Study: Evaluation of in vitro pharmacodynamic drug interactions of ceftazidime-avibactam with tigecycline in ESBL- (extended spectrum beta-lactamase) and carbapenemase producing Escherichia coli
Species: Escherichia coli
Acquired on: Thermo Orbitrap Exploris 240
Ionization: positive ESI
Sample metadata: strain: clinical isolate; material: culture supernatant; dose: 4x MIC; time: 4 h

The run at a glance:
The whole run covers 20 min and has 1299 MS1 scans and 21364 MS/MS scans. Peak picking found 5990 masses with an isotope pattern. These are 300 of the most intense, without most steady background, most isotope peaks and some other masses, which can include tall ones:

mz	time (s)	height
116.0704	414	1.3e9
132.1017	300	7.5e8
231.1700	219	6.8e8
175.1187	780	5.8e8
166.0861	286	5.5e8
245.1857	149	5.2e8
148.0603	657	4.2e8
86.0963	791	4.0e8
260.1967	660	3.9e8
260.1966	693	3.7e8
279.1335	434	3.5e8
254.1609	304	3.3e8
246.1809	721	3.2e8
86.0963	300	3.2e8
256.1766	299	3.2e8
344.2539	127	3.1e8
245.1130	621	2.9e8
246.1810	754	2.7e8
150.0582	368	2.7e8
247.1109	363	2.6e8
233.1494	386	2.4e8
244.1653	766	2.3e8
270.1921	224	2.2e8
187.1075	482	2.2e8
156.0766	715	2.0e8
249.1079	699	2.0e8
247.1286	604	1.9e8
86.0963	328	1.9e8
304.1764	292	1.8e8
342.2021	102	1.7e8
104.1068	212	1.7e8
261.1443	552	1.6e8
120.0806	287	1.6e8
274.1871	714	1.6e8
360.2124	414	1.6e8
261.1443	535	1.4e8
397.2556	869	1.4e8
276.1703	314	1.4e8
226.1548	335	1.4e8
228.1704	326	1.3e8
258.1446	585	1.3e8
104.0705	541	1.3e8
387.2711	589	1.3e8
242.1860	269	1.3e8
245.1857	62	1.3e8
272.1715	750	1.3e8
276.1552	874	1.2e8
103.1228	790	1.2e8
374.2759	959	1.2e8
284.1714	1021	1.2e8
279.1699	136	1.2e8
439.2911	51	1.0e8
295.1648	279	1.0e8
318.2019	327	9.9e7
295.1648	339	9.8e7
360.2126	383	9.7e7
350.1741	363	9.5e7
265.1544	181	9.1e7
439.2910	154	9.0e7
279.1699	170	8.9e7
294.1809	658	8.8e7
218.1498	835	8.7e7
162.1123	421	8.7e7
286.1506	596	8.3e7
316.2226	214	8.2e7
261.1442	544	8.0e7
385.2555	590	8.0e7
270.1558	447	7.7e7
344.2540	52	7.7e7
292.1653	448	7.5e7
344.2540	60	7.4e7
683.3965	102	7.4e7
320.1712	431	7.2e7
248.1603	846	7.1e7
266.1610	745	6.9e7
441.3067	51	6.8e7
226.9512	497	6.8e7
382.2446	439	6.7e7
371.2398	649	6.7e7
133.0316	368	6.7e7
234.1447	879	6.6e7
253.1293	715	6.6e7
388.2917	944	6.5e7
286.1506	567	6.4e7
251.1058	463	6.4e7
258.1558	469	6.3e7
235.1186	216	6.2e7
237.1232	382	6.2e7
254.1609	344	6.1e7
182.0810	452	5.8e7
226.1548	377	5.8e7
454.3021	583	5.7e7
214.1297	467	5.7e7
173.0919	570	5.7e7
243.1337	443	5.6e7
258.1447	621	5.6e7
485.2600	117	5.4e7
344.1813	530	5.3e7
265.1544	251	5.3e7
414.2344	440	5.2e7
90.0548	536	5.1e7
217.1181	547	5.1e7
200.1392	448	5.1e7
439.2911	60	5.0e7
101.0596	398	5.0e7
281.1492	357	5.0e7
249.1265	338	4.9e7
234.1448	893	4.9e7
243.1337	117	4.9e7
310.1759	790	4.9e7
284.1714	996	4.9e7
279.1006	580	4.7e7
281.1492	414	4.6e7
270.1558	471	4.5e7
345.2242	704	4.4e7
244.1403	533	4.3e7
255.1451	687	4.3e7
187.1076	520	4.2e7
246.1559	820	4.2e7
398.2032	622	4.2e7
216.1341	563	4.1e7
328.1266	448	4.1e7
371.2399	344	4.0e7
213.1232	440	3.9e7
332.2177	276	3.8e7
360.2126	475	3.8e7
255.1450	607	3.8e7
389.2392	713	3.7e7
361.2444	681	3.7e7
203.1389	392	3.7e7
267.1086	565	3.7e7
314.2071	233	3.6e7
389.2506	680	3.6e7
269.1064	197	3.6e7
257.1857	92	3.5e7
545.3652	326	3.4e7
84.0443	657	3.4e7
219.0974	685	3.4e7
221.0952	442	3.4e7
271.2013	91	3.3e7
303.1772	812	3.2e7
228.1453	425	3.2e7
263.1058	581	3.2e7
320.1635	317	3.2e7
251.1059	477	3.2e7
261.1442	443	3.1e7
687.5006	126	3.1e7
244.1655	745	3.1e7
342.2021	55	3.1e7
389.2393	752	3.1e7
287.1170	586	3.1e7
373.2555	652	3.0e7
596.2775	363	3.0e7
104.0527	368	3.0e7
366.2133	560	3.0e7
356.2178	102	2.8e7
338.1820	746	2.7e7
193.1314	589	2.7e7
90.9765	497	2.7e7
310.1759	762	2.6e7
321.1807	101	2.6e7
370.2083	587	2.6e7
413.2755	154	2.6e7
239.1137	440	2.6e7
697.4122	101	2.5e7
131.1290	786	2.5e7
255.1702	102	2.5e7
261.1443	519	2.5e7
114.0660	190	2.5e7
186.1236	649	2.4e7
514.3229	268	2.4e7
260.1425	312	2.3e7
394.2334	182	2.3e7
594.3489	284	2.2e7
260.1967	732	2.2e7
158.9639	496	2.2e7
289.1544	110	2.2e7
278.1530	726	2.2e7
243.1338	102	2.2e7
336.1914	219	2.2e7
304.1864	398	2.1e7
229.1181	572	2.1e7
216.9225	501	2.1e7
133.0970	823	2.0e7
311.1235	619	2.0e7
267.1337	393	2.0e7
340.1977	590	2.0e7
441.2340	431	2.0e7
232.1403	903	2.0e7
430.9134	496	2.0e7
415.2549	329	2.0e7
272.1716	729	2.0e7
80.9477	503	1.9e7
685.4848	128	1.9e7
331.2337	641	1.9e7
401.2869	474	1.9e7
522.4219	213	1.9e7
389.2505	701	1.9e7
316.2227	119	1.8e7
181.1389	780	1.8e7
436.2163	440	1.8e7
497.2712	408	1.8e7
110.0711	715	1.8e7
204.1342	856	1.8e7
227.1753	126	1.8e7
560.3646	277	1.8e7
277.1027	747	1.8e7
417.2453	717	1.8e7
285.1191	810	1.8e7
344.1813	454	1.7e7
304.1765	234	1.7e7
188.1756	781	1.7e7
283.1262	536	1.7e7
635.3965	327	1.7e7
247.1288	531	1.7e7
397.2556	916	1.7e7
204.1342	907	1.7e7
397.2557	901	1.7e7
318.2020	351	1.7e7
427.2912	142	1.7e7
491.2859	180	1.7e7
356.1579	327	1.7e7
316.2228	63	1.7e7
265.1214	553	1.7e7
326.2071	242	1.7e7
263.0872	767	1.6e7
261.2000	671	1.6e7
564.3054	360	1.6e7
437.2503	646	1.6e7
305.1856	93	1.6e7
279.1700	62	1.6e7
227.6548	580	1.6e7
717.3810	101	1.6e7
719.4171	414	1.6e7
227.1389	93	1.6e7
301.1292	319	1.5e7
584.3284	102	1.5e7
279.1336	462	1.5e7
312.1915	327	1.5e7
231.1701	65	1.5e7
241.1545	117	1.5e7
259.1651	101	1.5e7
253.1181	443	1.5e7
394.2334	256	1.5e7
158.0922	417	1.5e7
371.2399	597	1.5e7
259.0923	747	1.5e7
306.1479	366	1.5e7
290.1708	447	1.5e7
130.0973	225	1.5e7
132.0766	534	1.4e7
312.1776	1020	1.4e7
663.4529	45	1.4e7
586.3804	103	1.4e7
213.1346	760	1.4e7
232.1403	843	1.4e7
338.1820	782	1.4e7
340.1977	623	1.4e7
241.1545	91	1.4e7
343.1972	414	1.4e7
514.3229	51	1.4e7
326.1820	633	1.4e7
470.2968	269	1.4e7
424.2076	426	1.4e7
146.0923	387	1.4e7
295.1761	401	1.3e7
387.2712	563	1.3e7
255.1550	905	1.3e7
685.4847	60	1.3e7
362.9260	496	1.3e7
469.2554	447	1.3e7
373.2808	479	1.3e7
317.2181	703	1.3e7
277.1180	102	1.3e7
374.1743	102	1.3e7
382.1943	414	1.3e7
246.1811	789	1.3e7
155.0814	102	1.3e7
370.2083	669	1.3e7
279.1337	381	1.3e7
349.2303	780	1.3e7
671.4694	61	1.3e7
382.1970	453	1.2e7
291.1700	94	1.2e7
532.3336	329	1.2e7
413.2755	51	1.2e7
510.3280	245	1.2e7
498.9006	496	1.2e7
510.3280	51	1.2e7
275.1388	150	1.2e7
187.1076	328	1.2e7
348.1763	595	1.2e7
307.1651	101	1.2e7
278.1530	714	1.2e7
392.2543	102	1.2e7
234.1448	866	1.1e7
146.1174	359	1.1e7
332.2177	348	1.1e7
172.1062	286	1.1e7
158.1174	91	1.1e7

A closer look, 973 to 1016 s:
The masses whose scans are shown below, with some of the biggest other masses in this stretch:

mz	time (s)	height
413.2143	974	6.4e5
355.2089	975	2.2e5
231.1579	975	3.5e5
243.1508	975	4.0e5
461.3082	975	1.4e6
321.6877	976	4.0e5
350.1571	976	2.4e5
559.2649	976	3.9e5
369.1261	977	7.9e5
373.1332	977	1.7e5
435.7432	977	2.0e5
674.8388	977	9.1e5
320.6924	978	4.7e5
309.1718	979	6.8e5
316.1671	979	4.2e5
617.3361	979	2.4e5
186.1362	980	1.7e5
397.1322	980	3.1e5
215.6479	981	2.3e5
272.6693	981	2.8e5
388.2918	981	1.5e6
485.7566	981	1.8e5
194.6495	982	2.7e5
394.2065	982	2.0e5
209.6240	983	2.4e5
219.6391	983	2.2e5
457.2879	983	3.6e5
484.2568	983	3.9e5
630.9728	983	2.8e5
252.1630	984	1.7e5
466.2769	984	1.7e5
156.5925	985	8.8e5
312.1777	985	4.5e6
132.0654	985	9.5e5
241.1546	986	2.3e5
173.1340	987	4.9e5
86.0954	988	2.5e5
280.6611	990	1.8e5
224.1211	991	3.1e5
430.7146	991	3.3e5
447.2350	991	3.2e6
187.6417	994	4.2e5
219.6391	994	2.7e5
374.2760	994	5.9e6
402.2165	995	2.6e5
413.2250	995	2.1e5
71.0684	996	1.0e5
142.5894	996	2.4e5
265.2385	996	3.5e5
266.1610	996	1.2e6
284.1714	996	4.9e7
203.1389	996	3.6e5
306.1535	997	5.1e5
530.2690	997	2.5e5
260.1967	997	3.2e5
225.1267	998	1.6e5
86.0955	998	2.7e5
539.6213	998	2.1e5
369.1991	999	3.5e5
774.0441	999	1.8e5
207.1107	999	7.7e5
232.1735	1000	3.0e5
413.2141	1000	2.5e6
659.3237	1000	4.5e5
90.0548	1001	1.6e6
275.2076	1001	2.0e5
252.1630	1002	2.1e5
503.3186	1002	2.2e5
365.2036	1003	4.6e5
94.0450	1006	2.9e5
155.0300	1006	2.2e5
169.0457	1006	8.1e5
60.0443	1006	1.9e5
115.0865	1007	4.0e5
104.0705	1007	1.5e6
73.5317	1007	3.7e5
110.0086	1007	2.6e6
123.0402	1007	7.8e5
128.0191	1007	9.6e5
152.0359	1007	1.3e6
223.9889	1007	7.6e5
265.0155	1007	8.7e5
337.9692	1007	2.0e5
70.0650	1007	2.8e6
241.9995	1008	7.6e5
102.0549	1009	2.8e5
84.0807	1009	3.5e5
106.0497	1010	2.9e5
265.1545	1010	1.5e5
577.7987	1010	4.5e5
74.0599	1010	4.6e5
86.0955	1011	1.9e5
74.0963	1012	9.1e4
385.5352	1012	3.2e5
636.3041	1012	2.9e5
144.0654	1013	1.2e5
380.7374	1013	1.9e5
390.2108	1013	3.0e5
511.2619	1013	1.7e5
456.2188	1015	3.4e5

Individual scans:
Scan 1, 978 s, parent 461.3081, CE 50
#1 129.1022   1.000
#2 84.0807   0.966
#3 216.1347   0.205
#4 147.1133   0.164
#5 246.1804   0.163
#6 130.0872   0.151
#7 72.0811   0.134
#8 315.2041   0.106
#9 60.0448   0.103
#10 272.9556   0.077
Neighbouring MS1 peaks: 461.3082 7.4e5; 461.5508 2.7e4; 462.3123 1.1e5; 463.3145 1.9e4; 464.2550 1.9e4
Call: Likely formula C20H40N6O6 ([M+H]+, ion C20H41N6O6+).
Structure candidates for C20H40N6O6 [M+H]+, most likely first:
- CC(C)C(NC(=O)C(CCCCN)NC(=O)C(N)CO)C(=O)NC(CCCCN)C(=O)O (in silico) 19%
- none of these 81%
Peak assignments:
- 60.0448 C2H6NO+
- 72.0811 C4H10N+
- 84.0807 C5H10N+
- 129.1022 C6H13N2O+
- 147.1133 C6H15N2O2+
- 216.1347 C9H18N3O3+
- 246.1804 C11H24N3O3+

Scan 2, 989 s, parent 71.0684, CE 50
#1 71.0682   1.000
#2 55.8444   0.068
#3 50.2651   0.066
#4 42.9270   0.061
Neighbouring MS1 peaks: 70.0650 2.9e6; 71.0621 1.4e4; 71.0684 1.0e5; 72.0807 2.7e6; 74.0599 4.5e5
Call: Composition C4H8N+; not identified further. What was isolated is the M+1 isotope of that ion.

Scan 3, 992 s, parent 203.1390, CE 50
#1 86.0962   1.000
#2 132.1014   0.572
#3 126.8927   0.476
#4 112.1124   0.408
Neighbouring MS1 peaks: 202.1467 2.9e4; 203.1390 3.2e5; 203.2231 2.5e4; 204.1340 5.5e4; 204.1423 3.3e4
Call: Likely formula C9H18N2O3 ([M+H]+, ion C9H19N2O3+).
Structure candidates for C9H18N2O3 [M+H]+, most likely first:
- Ala-Ile, CCC(C)C(NC(=O)C(C)N)C(=O)O 29%
- Ala-Leu, CC(C)CC(NC(=O)C(C)N)C(=O)O 6%
- none of these 65%
Peak assignments:
- 86.0962 C5H12N+
- 112.1124 C7H14N+ (loss of C2H5NO3)
- 132.1014 C6H14NO2+ (loss of C3H5NO)

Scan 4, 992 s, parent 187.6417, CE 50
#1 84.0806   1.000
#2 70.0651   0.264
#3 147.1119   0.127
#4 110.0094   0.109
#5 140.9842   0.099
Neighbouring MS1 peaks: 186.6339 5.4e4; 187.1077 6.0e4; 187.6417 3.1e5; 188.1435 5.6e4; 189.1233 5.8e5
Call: Not annotated.

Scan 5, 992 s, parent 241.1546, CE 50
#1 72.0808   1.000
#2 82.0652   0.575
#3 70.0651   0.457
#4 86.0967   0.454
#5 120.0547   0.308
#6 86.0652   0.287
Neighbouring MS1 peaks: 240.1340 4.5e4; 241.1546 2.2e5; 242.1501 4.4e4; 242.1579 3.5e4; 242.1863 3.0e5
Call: Likely formula C12H20N2O3 ([M+H]+, ion C12H21N2O3+).
Peak assignments:
- 70.0651 C4H8N+
- 72.0808 C4H10N+
- 82.0652 C5H8N+
- 86.0967 C5H12N+

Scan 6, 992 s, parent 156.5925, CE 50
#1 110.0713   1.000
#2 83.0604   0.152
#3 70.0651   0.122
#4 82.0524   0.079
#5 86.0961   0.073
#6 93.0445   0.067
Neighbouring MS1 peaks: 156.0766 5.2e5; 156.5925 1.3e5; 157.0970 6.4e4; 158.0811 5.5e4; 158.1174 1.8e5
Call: No confident match or formula.

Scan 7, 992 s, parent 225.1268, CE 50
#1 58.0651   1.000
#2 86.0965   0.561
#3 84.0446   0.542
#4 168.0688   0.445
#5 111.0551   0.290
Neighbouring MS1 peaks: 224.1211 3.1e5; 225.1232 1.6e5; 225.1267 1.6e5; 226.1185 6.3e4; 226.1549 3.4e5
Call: Composition C8H21N2O3S+; not identified further. Likely class: Organic sulfonic acids and derivatives. This scan alone may not settle the call. The spectrum may be mixed.
Peak assignments:
- 58.0651 C3H8N+
- 84.0446 C4H6NO+
- 86.0965 C5H12N+
- 111.0551 C5H7N2O+
- 168.0688 C5H14NO3S+ (loss of C3H7N)

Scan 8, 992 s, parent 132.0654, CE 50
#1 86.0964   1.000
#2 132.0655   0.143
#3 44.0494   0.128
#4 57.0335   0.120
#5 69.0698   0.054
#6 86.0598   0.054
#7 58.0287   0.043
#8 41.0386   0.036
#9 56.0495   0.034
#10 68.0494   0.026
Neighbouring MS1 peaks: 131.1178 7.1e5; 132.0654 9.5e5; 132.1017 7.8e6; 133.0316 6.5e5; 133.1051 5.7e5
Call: Composition C5H10NO3+; not identified further. Some main peaks are unassigned, so the spectrum may be mixed. The spectrum may be mixed.

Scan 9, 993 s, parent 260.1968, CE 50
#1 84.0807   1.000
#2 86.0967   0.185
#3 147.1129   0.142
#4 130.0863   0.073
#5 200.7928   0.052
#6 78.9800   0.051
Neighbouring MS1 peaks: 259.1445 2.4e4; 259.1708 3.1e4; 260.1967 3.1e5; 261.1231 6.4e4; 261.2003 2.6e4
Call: [M+H]+ of C12H25N3O3; a weak lead is H-Lys-Leu-OH, CC(C)CC(NC(=O)C(N)CCCCN)C(=O)O or something close to it. Likely class: Carboxylic acids and derivatives.
Peak assignments:
- 84.0807 C5H10N+
- 86.0967 C5H12N+
- 130.0863 C6H12NO2+
- 147.1129 C6H15N2O2+

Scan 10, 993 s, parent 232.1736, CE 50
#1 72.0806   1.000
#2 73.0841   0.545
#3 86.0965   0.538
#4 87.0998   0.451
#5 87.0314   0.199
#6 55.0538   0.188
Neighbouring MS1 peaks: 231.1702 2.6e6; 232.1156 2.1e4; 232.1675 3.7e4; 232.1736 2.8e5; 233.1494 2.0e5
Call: [M+H]+ of C11H22N2O3; a weak lead is ValylIsoleucine, CCC(C)C(NC(=O)C(N)C(C)C)C(=O)O or something close to it. Likely class: Carboxylic acids and derivatives. What was isolated is the M+1 isotope of that ion.

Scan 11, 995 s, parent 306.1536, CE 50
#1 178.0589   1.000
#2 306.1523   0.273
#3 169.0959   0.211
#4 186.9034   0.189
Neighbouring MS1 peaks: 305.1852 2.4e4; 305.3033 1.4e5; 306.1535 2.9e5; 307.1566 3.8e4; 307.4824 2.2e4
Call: Likely formula C12H21N5O3 ([M+Na]+, ion C12H21N5NaO3+). Another ion of the same compound would help confirm this.
Peak assignments:
- 169.0959 C6H11N5O+•
- 178.0589 C6H9N3NaO2+
- 306.1523 precursor

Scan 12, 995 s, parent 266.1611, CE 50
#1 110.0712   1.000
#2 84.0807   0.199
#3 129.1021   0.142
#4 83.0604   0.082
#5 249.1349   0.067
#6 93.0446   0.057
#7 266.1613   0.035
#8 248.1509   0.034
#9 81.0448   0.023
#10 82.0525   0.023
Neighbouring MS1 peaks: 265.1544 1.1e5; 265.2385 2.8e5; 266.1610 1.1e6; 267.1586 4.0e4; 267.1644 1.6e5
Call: Composition C12H20N5O2+; not identified further.
Peak assignments:
- 83.0604 C4H7N2+
- 84.0807 C5H10N+
- 93.0446 C5H5N2+
- 110.0712 C5H8N3+
- 129.1021 C6H13N2O+
- 249.1349 C12H17N4O2+ (loss of NH3)
- 266.1613 precursor

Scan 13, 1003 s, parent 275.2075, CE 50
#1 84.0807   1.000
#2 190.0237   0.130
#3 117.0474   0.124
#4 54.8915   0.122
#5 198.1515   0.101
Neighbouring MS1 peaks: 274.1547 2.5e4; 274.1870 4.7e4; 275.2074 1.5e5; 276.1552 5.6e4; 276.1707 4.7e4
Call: Likely formula C12H26N4O3 ([M+H]+, ion C12H27N4O3+). This scan alone may not settle the call.
Peak assignments:
- 84.0807 C5H10N+

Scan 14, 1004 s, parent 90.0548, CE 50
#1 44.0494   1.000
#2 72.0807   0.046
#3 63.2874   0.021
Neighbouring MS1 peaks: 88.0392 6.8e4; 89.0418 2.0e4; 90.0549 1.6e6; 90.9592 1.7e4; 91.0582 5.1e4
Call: [M+H]+ of C3H7NO2; best candidate, uncertain: Alanine, CC(N)C(=O)O.
Structure candidates for C3H7NO2 [M+H]+, most likely first:
- Alanine, CC(N)C(=O)O 51%
- Sarcosine, CNCC(=O)O 13%
- none of these 36%
Peak assignments:
- 44.0494 C2H6N+ (loss of CH2O2)

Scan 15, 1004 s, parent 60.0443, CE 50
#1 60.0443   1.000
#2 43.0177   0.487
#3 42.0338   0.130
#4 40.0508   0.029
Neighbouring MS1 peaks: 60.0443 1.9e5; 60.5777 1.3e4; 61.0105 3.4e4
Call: Composition C2H6NO+; not identified further.
Structure candidates for C2H5NO [M+H]+, most likely first:
- N-Methylformamide, CNC=O 8%
- Aminoacetaldehyde, NCC=O 3%
- none of these 89%
Peak assignments:
- 42.0338 C2H4N+ (loss of H2O)
- 43.0177 C2H3O+ (loss of NH3)
- 60.0443 precursor

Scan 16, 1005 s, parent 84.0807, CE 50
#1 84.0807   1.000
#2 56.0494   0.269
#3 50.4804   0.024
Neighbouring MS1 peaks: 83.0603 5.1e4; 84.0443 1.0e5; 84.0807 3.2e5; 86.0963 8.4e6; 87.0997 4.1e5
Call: Composition C5H10N+; not identified further. This scan alone may not settle the call.
Structure candidates for C5H11NO [M+H-H2O]+, most likely first:
- Prolinol, OCC1CCCN1 16%
- none of these 84%
Peak assignments:
- 56.0494 C3H6N+ (loss of C2H4)
- 84.0807 precursor

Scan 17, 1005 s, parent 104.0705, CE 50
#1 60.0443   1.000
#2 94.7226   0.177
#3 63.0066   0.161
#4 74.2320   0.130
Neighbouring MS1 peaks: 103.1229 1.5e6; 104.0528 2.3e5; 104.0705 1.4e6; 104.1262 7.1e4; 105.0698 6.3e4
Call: Composition C4H10NO2+; not identified further.
Peak assignments:
- 60.0443 C2H6NO+ (loss of C2H4O)

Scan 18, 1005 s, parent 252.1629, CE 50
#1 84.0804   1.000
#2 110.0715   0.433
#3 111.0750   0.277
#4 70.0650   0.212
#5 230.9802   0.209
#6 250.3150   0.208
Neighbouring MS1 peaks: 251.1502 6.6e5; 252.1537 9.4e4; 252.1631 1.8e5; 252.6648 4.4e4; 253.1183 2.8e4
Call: Unknown.

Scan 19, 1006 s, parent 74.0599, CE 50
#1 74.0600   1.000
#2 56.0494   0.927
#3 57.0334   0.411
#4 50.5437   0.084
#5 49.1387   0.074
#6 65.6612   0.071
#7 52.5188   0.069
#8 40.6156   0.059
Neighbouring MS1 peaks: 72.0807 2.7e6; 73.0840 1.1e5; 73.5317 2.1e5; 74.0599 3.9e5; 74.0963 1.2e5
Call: Likely formula C3H7NO ([M+H]+, ion C3H8NO+).
Structure candidates for C3H7NO [M+H]+, most likely first:
- Aminoacetone, CC(=O)CN 39%
- Propanamide, CCC(N)=O 9%
- 2-aminoprop-2-en-1-ol, C=C(N)CO 3%
- none of these 49%
Peak assignments:
- 56.0494 C3H6N+ (loss of H2O)
- 57.0334 C3H5O+ (loss of NH3)
- 74.0600 precursor

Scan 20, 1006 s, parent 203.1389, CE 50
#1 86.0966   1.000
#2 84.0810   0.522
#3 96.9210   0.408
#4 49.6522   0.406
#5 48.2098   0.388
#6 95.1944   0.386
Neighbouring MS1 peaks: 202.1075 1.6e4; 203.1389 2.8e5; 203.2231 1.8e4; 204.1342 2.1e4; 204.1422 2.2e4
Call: Composition C9H19N2O3+; not identified further. Some main peaks are unassigned, so the spectrum may be mixed.

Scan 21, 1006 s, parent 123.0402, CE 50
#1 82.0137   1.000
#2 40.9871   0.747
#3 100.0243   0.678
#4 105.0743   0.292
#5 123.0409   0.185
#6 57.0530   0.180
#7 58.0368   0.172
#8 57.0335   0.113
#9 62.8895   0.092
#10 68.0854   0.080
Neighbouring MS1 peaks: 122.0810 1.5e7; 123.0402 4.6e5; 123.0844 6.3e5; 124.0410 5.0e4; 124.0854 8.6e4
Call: Likely magnesium adduct ion: MgC4H7N2O+. The spectrum may be mixed.

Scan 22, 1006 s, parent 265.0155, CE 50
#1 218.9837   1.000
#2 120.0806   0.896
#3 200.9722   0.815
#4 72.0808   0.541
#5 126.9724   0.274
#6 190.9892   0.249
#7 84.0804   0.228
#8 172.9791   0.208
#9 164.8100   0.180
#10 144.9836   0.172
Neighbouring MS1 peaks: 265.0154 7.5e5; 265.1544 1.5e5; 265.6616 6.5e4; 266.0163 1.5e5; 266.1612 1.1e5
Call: Likely inorganic or metal-containing ion.

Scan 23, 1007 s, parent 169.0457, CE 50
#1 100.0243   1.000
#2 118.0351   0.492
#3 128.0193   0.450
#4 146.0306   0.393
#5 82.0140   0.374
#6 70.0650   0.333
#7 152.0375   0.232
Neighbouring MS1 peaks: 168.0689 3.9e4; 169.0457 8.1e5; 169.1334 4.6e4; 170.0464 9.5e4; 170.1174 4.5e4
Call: Likely magnesium adduct ion: MgC5H9N2O3+.

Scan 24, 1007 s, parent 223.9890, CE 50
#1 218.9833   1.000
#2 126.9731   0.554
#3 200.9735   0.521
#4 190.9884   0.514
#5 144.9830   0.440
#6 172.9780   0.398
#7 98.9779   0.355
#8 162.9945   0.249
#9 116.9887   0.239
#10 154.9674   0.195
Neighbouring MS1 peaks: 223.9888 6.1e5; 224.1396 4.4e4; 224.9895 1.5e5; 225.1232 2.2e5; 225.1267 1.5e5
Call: Likely inorganic or metal-containing ion.

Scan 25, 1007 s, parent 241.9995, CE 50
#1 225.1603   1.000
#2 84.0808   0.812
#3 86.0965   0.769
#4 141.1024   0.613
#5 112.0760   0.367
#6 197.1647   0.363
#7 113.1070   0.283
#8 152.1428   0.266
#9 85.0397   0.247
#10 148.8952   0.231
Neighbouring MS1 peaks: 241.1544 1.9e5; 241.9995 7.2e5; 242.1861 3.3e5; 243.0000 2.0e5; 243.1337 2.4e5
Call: No confident match or formula.

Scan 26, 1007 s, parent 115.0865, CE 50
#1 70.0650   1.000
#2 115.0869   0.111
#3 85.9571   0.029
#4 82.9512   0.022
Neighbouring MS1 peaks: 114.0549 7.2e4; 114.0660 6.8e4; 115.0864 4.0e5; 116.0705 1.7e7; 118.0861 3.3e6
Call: Likely formula C5H10N2O ([M+H]+, ion C5H11N2O+). Likely class: Carboxylic acids and derivatives.
Peak assignments:
- 70.0650 C4H8N+ (loss of CH3NO)
- 115.0869 precursor

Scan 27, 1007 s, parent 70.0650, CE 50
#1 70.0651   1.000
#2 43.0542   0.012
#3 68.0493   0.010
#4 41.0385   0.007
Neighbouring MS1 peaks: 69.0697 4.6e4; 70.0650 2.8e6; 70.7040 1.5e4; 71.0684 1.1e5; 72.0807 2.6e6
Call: Composition C4H8N+; not identified further.
Peak assignments:
- 41.0385 C3H5+ (loss of CH3N)
- 43.0542 C3H7+ (loss of HCN)
- 70.0651 precursor

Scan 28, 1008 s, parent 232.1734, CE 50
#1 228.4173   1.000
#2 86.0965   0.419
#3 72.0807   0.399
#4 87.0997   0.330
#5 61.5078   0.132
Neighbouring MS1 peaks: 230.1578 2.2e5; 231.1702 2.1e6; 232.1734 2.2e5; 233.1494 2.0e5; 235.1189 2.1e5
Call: Composition C11H23N2O3+; not identified further. What was isolated is the M+1 isotope of that ion.

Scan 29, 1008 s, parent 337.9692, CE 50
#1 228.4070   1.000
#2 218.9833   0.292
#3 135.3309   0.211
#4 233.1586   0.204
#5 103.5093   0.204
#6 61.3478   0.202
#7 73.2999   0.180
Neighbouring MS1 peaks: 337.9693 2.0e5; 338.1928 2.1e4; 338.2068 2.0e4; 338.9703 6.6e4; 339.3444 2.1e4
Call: Likely inorganic or metal-containing ion. This scan alone may not settle the call.

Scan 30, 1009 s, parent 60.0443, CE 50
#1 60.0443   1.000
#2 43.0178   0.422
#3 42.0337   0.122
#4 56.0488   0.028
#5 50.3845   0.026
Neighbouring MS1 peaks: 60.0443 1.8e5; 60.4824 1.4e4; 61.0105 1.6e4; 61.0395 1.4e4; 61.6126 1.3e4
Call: [M+H]+ of C2H5NO; a weak lead is Acetamide, CC(N)=O or something close to it.
Structure candidates for C2H5NO [M+H]+, most likely first:
- Acetamide, CC(N)=O 48%
- none of these 52%
Peak assignments:
- 42.0337 C2H4N+ (loss of H2O)
- 43.0178 C2H3O+ (loss of NH3)
- 60.0443 precursor

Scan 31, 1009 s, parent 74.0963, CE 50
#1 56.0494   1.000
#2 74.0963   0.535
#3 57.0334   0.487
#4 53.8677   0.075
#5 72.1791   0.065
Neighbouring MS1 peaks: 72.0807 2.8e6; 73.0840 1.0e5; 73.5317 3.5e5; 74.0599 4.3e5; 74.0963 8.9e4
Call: Composition C4H12N+; not identified further. The spectrum may be mixed.

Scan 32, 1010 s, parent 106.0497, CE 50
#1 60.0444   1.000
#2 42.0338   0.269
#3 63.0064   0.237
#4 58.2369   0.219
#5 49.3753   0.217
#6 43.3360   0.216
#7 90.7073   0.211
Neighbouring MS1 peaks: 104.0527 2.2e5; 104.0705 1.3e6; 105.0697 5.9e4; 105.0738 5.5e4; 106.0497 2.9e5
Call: [M+H]+ of C3H7NO3; best candidate, uncertain: SERINE, NC(CO)C(=O)O.
Structure candidates for C3H7NO3 [M+H]+, most likely first:
- SERINE, NC(CO)C(=O)O 51%
- none of these 49%
Peak assignments:
- 42.0338 C2H4N+ (loss of CH2O2 + H2O)
- 60.0444 C2H6NO+ (loss of CH2O2)

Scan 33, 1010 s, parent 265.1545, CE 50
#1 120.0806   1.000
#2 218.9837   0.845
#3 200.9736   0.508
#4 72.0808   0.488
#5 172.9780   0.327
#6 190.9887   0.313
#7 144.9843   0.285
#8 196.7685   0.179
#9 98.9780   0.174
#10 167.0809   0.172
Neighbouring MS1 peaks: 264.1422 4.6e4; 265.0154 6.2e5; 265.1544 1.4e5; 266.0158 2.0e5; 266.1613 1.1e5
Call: Likely formula C14H20N2O3 ([M+H]+, ion C14H21N2O3+). Some main peaks are unassigned, so the spectrum may be mixed. The spectrum may be mixed.

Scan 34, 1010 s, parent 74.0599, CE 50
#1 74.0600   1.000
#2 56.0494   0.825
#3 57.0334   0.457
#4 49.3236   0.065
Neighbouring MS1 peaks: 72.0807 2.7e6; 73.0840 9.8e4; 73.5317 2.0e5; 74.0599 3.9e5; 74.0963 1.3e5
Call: Composition C3H8NO+; not identified further. May be an in-source fragment.
Peak assignments:
- 56.0494 C3H6N+ (loss of H2O)
- 57.0334 C3H5O+ (loss of NH3)
- 74.0600 precursor

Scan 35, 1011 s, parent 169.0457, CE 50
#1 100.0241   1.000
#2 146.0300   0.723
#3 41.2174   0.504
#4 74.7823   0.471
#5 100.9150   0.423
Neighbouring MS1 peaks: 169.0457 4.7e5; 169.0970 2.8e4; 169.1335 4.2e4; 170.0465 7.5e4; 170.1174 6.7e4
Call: Likely magnesium adduct ion: MgC5H9N2O3+. This scan alone may not settle the call.

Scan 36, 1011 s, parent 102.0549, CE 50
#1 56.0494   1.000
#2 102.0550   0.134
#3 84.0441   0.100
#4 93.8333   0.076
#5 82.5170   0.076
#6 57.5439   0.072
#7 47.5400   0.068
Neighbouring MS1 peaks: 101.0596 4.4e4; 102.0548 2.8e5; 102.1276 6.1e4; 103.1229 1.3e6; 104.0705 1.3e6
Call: Composition C4H8NO2+; not identified further. May be an in-source fragment.
Peak assignments:
- 56.0494 C3H6N+ (loss of CH2O2)
- 84.0441 C4H6NO+ (loss of H2O)
- 102.0550 precursor

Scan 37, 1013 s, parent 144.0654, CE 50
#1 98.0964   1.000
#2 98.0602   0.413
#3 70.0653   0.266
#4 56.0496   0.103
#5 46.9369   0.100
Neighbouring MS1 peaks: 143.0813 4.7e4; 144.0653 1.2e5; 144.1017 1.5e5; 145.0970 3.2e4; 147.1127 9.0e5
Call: Losses from the precursor: CH2O2 to 98.0602. Low-mass fragments fit 98.0602 C5H8NO+, 70.0653 C4H8N+, 56.0496 C3H6N+. Commonly read as 70.0653 (proline immonium), though other structures fit. The spectrum may be mixed.

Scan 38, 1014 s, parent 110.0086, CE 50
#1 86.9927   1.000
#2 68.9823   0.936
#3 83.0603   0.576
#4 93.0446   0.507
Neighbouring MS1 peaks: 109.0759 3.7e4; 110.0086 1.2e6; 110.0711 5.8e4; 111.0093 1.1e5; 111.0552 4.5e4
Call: Likely magnesium adduct ion: MgC3H4NO2+.

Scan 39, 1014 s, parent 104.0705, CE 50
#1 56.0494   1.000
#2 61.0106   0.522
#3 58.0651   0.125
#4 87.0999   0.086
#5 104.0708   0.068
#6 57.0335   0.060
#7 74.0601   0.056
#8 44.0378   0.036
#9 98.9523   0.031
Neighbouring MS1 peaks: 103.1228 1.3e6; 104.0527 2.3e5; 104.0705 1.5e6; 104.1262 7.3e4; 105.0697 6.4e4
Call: Likely formula C4H9NO2 ([M+H]+, ion C4H10NO2+).
Structure candidates for C4H9NO2 [M+H]+, most likely first:
- (3-aminooxetan-3-yl)methanol, NC1(CO)COC1 11%
- none of these 89%
Peak assignments:
- 56.0494 C3H6N+ (loss of CH4O2)
- 57.0335 C3H5O+ (loss of CH5NO)
- 58.0651 C3H8N+ (loss of CH2O2)
- 74.0601 C3H8NO+ (loss of CH2O)
- 104.0708 precursor

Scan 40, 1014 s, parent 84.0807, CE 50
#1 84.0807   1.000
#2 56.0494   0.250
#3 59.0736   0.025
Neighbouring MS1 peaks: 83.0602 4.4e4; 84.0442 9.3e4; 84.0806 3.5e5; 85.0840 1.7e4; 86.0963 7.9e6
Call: Likely formula C5H9N ([M+H]+, ion C5H10N+).
Structure candidates for C5H9N [M+H]+, most likely first:
- Pentanenitrile, CCCCC#N 5%
- 2-Methylbutyronitrile, CCC(C)C#N 5%
- none of these 90%
Peak assignments:
- 56.0494 C3H6N+ (loss of C2H4)
- 84.0807 precursor

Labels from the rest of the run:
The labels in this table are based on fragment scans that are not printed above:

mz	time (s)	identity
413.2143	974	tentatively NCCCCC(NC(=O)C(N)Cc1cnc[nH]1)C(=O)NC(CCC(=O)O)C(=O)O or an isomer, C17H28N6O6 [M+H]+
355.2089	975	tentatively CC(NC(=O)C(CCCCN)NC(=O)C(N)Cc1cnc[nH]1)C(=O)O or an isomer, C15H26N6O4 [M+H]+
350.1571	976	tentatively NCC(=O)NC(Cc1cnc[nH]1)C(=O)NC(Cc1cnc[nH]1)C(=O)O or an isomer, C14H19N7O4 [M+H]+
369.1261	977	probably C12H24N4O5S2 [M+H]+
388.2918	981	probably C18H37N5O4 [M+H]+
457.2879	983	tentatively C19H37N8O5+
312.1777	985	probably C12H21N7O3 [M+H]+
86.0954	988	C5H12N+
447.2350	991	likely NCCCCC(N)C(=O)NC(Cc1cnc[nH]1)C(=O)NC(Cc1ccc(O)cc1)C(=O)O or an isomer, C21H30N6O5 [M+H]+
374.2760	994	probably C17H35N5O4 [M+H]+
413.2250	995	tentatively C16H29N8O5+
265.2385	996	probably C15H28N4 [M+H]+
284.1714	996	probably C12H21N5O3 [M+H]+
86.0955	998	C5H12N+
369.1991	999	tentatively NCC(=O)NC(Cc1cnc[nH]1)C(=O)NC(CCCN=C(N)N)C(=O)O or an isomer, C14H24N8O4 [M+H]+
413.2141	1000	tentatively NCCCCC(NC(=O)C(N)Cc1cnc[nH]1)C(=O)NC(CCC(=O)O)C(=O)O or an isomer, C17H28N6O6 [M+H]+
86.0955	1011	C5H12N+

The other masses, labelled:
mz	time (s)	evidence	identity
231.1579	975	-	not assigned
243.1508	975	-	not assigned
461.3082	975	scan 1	probably C20H40N6O6 [M+H]+
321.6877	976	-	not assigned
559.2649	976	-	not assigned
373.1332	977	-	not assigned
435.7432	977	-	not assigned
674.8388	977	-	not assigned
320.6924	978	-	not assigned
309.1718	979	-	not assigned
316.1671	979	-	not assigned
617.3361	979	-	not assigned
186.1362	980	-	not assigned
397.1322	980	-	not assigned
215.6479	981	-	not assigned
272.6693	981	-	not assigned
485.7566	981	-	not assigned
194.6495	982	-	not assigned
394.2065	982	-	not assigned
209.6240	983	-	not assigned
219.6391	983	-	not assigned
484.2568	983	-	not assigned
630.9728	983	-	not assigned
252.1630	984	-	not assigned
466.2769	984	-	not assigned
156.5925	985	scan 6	not assigned
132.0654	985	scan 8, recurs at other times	probably C5H10NO3+ (the spectrum may be mixed) (perhaps background, or a peak's tail)
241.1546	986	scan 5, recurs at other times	probably C12H20N2O3 [M+H]+ (perhaps background, or a peak's tail)
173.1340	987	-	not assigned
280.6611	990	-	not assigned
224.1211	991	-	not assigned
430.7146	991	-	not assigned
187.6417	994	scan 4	not assigned
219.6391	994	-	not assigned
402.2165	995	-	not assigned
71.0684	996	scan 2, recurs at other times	perhaps an isotope peak of C4H8N+ (perhaps background, or a peak's tail)
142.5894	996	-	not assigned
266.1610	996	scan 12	C12H20N5O2+
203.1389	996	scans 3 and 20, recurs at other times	probably C9H18N2O3 [M+H]+ (perhaps background, or a peak's tail)
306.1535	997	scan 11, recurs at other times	probably C12H21N5O3 [M+Na]+ (perhaps background, or a peak's tail)
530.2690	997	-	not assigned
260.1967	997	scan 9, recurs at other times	tentatively H-Lys-Leu-OH or an isomer, C12H25N3O3 [M+H]+ (perhaps background, or a peak's tail)
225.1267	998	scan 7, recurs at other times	probably C8H21N2O3S+ (the spectrum may be mixed) (perhaps background, or a peak's tail)
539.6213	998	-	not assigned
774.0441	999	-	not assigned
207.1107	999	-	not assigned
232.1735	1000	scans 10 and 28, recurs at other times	perhaps an isotope peak of C11H23N2O3+ (perhaps background, or a peak's tail)
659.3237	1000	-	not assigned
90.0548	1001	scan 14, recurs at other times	tentatively Alanine, C3H7NO2 [M+H]+ (perhaps background, or a peak's tail)
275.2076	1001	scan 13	probably C12H26N4O3 [M+H]+
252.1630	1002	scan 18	not assigned
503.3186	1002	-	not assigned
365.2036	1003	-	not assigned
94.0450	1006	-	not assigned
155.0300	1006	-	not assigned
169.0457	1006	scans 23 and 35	probably a magnesium adduct ion
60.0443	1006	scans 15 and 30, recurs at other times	tentatively Acetamide or an isomer, C2H5NO [M+H]+ (perhaps background, or a peak's tail)
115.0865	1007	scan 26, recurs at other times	probably C5H10N2O [M+H]+ (perhaps background, or a peak's tail)
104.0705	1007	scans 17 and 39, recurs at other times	probably C4H9NO2 [M+H]+ (perhaps background, or a peak's tail)
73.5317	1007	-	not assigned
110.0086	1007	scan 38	probably a magnesium adduct ion
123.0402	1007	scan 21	probably a magnesium adduct ion
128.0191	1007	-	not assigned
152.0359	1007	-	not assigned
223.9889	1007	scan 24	probably an inorganic or metal-containing ion
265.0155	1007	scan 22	probably an inorganic or metal-containing ion
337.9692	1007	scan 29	probably an inorganic or metal-containing ion
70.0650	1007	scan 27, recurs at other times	C4H8N+ (perhaps background, or a peak's tail)
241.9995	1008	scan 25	not assigned
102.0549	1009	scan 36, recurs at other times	C4H8NO2+ (perhaps background, or a peak's tail)
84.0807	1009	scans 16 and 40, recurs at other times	probably C5H9N [M+H]+ (perhaps background, or a peak's tail)
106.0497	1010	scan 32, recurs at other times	tentatively SERINE, C3H7NO3 [M+H]+ (perhaps background, or a peak's tail)
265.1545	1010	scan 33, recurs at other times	probably C14H20N2O3 [M+H]+ (the spectrum may be mixed) (perhaps background, or a peak's tail)
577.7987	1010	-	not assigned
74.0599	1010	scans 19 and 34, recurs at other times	probably C3H7NO [M+H]+ (perhaps background, or a peak's tail)
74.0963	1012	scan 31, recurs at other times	probably C4H12N+ (the spectrum may be mixed) (perhaps background, or a peak's tail)
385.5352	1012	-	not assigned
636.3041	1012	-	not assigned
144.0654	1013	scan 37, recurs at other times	not assigned (perhaps background, or a peak's tail)
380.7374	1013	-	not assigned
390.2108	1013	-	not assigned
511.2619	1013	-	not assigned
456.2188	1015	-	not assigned